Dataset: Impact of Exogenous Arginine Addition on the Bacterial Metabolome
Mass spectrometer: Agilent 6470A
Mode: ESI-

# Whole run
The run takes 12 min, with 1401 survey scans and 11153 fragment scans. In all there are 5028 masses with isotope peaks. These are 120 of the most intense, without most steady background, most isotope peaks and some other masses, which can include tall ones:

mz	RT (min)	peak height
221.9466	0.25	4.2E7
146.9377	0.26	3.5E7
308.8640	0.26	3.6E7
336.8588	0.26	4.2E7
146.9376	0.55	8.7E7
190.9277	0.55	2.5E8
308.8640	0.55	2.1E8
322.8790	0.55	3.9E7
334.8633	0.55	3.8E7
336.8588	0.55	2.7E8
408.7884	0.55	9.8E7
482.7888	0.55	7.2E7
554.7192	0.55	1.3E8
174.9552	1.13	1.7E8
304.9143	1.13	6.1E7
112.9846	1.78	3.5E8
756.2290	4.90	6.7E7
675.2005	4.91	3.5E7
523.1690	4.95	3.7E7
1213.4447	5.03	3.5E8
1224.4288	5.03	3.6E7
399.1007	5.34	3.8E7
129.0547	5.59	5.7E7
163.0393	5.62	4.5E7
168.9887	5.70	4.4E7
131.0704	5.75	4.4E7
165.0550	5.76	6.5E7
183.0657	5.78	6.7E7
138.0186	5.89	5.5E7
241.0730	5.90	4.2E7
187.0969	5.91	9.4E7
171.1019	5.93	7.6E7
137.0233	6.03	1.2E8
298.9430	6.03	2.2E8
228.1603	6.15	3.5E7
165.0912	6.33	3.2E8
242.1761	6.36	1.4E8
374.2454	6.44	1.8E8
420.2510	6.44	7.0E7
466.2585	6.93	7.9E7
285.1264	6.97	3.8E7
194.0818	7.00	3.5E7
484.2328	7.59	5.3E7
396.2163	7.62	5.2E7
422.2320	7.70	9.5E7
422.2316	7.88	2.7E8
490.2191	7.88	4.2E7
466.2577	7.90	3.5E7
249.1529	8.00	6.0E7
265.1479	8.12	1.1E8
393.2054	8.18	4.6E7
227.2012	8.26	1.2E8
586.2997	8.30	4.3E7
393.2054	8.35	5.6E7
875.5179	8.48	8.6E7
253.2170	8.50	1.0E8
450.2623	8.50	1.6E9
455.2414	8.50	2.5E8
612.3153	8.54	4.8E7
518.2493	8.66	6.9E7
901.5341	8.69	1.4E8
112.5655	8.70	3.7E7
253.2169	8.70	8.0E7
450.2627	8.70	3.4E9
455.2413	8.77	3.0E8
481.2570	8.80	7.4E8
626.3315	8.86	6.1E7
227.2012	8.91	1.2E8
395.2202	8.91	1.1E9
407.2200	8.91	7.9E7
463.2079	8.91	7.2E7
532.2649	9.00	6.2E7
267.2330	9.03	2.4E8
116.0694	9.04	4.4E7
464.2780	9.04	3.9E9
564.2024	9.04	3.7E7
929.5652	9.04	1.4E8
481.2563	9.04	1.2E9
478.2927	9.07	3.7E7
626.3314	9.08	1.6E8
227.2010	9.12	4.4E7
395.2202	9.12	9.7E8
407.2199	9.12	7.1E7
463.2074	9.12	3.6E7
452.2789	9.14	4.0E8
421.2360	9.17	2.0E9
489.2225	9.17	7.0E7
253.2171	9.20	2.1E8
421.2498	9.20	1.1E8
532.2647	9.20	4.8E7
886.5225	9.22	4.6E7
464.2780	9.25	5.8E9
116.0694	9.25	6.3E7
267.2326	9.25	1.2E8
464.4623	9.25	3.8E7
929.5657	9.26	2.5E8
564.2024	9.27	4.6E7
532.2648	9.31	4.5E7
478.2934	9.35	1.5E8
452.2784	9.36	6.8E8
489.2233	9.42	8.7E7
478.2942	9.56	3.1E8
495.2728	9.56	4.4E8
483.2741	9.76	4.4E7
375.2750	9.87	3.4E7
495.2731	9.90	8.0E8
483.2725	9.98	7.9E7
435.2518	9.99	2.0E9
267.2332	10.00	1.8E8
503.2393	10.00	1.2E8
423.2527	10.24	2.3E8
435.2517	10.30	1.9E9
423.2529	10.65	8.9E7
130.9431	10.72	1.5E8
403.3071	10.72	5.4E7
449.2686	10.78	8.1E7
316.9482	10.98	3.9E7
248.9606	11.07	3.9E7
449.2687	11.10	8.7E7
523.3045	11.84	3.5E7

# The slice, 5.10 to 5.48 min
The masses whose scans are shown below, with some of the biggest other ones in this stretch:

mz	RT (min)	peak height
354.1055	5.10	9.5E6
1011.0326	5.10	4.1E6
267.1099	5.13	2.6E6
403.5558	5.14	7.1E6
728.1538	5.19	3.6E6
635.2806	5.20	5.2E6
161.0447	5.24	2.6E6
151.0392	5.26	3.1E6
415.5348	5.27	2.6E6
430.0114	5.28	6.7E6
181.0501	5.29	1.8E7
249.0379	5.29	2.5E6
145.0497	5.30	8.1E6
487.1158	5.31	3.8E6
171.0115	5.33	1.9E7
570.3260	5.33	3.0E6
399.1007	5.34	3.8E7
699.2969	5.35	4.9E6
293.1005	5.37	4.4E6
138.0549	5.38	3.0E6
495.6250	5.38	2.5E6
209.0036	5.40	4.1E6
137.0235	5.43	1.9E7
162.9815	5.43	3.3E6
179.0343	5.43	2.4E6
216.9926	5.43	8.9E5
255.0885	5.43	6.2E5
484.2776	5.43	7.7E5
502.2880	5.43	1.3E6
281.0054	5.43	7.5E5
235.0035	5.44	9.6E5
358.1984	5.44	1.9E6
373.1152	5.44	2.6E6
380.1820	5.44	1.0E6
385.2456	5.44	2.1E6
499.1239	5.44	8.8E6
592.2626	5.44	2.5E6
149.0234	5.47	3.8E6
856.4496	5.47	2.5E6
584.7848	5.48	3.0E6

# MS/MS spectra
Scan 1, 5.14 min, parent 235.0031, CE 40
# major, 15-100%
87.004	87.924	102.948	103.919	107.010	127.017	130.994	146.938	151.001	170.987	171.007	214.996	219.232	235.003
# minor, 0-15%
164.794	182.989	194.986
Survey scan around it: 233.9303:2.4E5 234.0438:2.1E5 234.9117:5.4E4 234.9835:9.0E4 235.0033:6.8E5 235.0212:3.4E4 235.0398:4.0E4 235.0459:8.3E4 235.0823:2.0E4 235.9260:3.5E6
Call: The ion is C6H4F5O4-. Some main peaks are unassigned, so the spectrum may be mixed.

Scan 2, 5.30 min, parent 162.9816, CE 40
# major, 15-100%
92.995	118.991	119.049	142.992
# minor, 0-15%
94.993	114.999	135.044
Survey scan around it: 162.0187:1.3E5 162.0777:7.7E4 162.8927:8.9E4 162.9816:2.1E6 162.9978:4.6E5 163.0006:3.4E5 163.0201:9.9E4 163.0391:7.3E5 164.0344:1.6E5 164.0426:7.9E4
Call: [M-H]- of C3HF5O2; best candidate, uncertain: PFPrA, O=C(O)C(F)(F)C(F)(F)F. Estimated probability 0.66. Likely class: Alkyl halides.
Candidates for C3HF5O2 [M-H]-, with the chance of each:
  PFPrA, O=C(O)C(F)(F)C(F)(F)F: 0.66
  not listed: 0.34
Peak formulas, by exact mass:
  92.995 C3F3- (loss of F2O2)
  118.991 C2F5- (loss of CO2)

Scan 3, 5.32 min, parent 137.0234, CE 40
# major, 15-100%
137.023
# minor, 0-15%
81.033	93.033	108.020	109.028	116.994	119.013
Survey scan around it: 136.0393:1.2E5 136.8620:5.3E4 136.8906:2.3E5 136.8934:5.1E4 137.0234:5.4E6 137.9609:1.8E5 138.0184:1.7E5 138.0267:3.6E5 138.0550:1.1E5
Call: The ion is C7H5O3-. Estimated probability 1.00. Likely class: Organooxygen compounds.
Peak formulas, by exact mass:
  81.033 C5H5O- (loss of C2O2)
  93.033 C6H5O- (loss of CO2)
  109.028 C6H5O2- (loss of CO)
  137.023 C7H5O3- (precursor)

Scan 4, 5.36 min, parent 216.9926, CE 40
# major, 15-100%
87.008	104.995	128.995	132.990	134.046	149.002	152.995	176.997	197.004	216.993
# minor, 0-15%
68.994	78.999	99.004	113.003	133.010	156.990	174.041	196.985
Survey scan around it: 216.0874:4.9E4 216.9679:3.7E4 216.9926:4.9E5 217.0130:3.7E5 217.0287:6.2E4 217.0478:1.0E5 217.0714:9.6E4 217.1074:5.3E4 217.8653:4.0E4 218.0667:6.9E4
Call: Ion formula probably C6H2F5O3-. Estimated probability 0.56. The spectrum may be mixed.
Peak formulas, by exact mass:
  68.994 CF3-
  99.004 C5HF2-
  104.995 C4F3-
  113.003 C5H2FO2-
  152.995 C5HF4O- (loss of CHFO2)
  156.990 C4HF4O2- (loss of C2HFO)
  196.985 C6HF4O3- (loss of HF)
  216.993 C6H2F5O3- (precursor)

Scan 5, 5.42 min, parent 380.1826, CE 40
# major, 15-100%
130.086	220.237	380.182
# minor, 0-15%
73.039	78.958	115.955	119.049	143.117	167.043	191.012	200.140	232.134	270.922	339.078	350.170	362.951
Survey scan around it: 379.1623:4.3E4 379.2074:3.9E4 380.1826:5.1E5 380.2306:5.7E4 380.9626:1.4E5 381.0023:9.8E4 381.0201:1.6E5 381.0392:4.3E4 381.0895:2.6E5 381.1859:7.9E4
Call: The ion is C16H27N3NaO6-. Another ion of the same compound would help confirm this. Estimated probability 0.93.
Peak formulas, by exact mass:
  73.039 C2H5N2O-
  130.086 C6H12NO2-
  143.117 C7H15N2O-
  167.043 C5H8N2NaO3-
  232.134 C14H18NO2-
  350.170 C15H25N3NaO5- (loss of CH2O)
  380.182 C16H27N3NaO6- (precursor)

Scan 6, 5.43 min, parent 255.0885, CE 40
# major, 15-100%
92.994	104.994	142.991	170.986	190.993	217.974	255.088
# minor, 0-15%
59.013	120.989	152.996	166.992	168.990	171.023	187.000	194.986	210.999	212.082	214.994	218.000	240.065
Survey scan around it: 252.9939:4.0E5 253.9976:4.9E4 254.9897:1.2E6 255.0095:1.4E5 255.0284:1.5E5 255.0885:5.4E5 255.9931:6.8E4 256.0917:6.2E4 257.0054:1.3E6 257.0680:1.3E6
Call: Ion C13H11N4O2-, likely [M-H]- of C13H12N4O2; structure open. Some main peaks are unassigned, so the spectrum may be mixed. The spectrum may be mixed.

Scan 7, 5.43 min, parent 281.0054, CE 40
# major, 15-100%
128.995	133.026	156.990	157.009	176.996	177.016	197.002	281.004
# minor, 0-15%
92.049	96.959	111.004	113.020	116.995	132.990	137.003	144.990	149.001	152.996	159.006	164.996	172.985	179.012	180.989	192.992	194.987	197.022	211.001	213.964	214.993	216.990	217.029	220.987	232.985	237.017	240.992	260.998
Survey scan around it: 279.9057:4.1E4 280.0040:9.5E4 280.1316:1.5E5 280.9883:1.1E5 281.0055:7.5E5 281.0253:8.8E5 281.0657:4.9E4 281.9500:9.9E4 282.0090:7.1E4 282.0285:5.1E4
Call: Formula: undetermined. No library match. The spectrum may be mixed.

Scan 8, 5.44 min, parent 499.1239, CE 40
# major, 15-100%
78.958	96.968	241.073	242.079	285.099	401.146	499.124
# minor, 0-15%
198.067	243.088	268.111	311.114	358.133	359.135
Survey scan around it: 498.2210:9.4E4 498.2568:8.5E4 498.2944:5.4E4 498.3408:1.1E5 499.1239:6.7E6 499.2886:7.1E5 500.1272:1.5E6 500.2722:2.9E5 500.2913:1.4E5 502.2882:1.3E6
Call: Ion formula probably C19H24N4O10P-. Estimated probability 0.55.
Peak formulas, by exact mass:
  78.958 O3P-
  96.968 H2O4P-
  358.133 C18H21N3O3P-
  401.146 C19H21N4O6- (loss of H3PO4)
  499.124 C19H24N4O10P- (precursor)

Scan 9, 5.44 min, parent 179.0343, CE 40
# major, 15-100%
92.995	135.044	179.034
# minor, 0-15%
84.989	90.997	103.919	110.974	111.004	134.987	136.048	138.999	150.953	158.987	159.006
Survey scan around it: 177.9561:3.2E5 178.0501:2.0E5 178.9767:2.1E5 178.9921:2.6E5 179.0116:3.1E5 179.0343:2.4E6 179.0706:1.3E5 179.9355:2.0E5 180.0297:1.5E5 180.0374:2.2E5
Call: Ion C9H7O4-, likely [M-H]- of C9H8O4; structure open. Estimated probability 0.99.
Peak formulas, by exact mass:
  135.044 C8H7O2- (loss of CO2)
  179.034 C9H7O4- (precursor)

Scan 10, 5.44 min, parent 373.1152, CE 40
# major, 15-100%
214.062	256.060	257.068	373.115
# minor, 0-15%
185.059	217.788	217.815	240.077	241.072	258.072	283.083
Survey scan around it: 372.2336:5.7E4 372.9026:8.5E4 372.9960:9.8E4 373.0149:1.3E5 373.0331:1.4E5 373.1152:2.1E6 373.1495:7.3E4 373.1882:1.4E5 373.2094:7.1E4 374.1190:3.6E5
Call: Ion C17H17N4O6-, likely [M-H]- of C17H18N4O6; structure open. Estimated probability 0.90.
Peak formulas, by exact mass:
  214.062 C11H8N3O2-
  241.072 C12H9N4O2-
  256.060 C14H10NO4-
  257.068 C12H9N4O3-
  283.083 C14H11N4O3- (loss of C3H6O3)
  373.115 C17H17N4O6- (precursor)

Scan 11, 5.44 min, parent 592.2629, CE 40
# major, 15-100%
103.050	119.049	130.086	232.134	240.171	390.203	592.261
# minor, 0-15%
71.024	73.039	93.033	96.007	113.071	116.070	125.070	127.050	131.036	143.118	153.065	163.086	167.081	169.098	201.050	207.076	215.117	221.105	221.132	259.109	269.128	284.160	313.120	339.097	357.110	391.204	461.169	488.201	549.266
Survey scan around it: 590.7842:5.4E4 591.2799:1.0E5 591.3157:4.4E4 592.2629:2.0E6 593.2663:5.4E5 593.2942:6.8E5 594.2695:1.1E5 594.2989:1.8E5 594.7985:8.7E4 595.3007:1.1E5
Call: Ion C27H38N5O10-, likely [M-H]- of C27H39N5O10; structure open. Estimated probability 0.90. Likely class: Polypeptides.
Peak formulas, by exact mass:
  73.039 C2H5N2O-
  103.050 C3H7N2O2-
  113.071 C5H9N2O-
  119.049 C8H7O-
  127.050 C5H7N2O2-
  130.086 C6H12NO2-
  143.118 C7H15N2O-
  153.065 C7H9N2O2-
  163.086 C9H11N2O-
  167.081 C8H11N2O2-
  169.098 C8H13N2O2-
  201.050 C7H9N2O5-
  207.076 C10H11N2O3-
  215.117 C13H15N2O-
  221.132 C17H17-
  232.134 C14H18NO2-
  240.171 C12H22N3O2-
  259.109 C14H15N2O3-
  269.128 C16H17N2O2-
  284.160 C13H22N3O4-
  339.097 C18H15N2O5-
  357.110 C18H17N2O6-
  592.261 C27H38N5O10- (precursor)

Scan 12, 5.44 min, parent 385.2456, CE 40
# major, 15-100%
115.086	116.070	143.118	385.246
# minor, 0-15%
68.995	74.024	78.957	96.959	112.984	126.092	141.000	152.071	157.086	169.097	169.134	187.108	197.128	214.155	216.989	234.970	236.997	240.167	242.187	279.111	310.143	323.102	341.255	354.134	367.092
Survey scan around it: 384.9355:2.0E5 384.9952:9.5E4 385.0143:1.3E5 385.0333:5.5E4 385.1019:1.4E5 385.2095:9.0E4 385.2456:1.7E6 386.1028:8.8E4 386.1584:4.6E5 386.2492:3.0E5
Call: Ion C18H33N4O5-, likely [M-H]- of C18H34N4O5; structure open. Estimated probability 0.99. Likely class: Polypeptides.
Peak formulas, by exact mass:
  74.024 C2H4NO2-
  115.086 C5H11N2O-
  116.070 C5H10NO2-
  126.092 C7H12NO-
  143.118 C7H15N2O-
  152.071 C8H10NO2-
  157.086 C8H13O3-
  169.097 C8H13N2O2-
  169.134 C9H17N2O-
  187.108 C8H15N2O3-
  197.128 C10H17N2O2-
  214.155 C10H20N3O2-
  242.187 C12H24N3O2-
  341.255 C17H33N4O3- (loss of CO2)
  385.246 C18H33N4O5- (precursor)

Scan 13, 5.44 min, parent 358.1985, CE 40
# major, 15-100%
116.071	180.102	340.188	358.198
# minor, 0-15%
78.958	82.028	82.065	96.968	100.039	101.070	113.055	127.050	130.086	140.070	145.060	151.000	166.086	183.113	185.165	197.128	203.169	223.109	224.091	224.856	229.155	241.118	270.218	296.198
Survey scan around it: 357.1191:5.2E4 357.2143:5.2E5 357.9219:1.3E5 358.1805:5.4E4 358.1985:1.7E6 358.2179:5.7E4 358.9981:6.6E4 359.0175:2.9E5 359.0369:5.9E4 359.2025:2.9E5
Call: Ion C16H28N3O6-, likely [M-H]- of C16H29N3O6; structure open. Estimated probability 1.00.
Candidates for C16H29N3O6 [M-H]-, with the chance of each:
  Glu-Leu-Val, CC(C)CC(NC(=O)C(N)CCC(=O)O)C(=O)NC(C(=O)O)C(C)C: 0.19
  Glu-Ile-Val, CCC(C)C(NC(=O)C(N)CCC(=O)O)C(=O)NC(C(=O)O)C(C)C: 0.10
  not listed: 0.71
Peak formulas, by exact mass:
  82.028 C4H4NO-
  82.065 C5H8N-
  100.039 C4H6NO2-
  101.070 C4H9N2O-
  116.071 C5H10NO2-
  127.050 C5H7N2O2-
  130.086 C6H12NO2-
  140.070 C7H10NO2-
  145.060 C5H9N2O3-
  151.000 C2H3N2O6-
  166.086 C9H12NO2-
  180.102 C10H14NO2-
  183.113 C9H15N2O2-
  185.165 C10H21N2O-
  197.128 C10H17N2O2-
  223.109 C11H15N2O3-
  224.091 C11H14NO4-
  229.155 C11H21N2O3-
  241.118 C11H17N2O4-
  270.218 C14H28N3O2- (loss of C2O4)
  296.198 C15H26N3O3- (loss of CH2O3)
  340.188 C16H26N3O5- (loss of H2O)
  358.198 C16H28N3O6- (precursor)

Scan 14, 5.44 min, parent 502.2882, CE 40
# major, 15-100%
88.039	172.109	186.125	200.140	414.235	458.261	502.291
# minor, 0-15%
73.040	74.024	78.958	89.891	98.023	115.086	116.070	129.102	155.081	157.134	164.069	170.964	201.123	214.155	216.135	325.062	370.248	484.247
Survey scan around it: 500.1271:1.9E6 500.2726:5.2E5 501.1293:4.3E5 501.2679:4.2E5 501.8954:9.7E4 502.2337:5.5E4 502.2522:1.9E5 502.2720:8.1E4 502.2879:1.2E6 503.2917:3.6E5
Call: Ion formula probably C22H40N5O8-. Estimated probability 0.80.
Peak formulas, by exact mass:
  73.040 C2H5N2O-
  74.024 C2H4NO2-
  88.039 C3H6NO2-
  98.023 C4H4NO2-
  115.086 C5H11N2O-
  116.070 C5H10NO2-
  129.102 C6H13N2O-
  155.081 C7H11N2O2-
  157.134 C8H17N2O-
  172.109 C7H14N3O2-
  186.125 C8H16N3O2-
  200.140 C9H18N3O2-
  201.123 C9H17N2O3-
  214.155 C10H20N3O2-
  216.135 C9H18N3O3-
  370.248 C17H32N5O4-
  414.235 C18H32N5O6- (loss of C4H8O2)
  458.261 C20H36N5O7- (loss of C2H4O)
  502.291 C22H40N5O8- (precursor)

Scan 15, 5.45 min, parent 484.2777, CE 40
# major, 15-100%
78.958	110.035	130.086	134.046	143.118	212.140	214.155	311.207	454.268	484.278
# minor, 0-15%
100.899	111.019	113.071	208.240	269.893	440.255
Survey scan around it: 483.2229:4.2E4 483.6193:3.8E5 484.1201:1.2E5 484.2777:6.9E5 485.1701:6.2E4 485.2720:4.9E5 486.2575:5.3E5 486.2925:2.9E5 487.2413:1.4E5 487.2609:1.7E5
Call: Ion formula probably C22H38N5O7-. Another ion of the same compound would help confirm this. Estimated probability 0.78.
Peak formulas, by exact mass:
  110.035 C4H4N3O-
  111.019 C4H3N2O2-
  113.071 C5H9N2O-
  130.086 C6H12NO2-
  143.118 C7H15N2O-
  212.140 C10H18N3O2-
  214.155 C10H20N3O2-
  454.268 C21H36N5O6- (loss of CH2O)
  484.278 C22H38N5O7- (precursor)

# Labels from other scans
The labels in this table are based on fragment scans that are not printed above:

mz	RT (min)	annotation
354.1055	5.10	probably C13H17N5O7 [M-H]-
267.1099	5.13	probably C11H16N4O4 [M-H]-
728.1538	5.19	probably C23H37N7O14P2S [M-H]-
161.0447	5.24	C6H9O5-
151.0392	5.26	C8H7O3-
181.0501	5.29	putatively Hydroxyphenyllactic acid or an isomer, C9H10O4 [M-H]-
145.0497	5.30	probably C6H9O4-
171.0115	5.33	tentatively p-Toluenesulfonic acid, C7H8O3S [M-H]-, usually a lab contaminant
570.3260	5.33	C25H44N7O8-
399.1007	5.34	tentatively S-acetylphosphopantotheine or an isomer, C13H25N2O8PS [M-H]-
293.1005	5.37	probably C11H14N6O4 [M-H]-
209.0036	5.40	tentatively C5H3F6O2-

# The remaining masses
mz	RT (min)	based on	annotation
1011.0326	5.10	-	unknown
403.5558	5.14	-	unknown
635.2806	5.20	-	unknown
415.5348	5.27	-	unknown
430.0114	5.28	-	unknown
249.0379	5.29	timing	probably [M-H+HCOONa]- of the molecule that gives 181.0501 (putatively Hydroxyphenyllactic acid or an isomer)
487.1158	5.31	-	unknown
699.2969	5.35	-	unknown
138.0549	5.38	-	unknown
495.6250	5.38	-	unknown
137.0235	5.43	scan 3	C7H5O3-
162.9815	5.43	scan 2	tentatively PFPrA, C3HF5O2 [M-H]-
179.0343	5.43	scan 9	probably C9H8O4 [M-H]-
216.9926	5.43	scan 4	tentatively C6H2F5O3- (the spectrum may be mixed)
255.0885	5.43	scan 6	probably C13H12N4O2 [M-H]- (the spectrum may be mixed)
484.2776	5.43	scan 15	tentatively C22H38N5O7-
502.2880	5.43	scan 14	tentatively C22H40N5O8-
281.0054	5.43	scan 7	unknown
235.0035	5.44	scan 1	probably C6H4F5O4- (the spectrum may be mixed)
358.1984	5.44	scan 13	probably C16H29N3O6 [M-H]-
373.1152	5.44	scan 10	probably C17H18N4O6 [M-H]-
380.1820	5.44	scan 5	probably C16H27N3NaO6-
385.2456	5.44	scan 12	probably C18H34N4O5 [M-H]-
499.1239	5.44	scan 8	tentatively C19H24N4O10P-
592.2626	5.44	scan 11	probably C27H39N5O10 [M-H]-
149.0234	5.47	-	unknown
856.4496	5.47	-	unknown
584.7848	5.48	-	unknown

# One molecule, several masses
- At 5.29 min, 2 masses probably come from one molecule, putatively Hydroxyphenyllactic acid or an isomer (C9H10O4): 181.0501 [M-H]- and 249.0379 [M-H+HCOONa]-.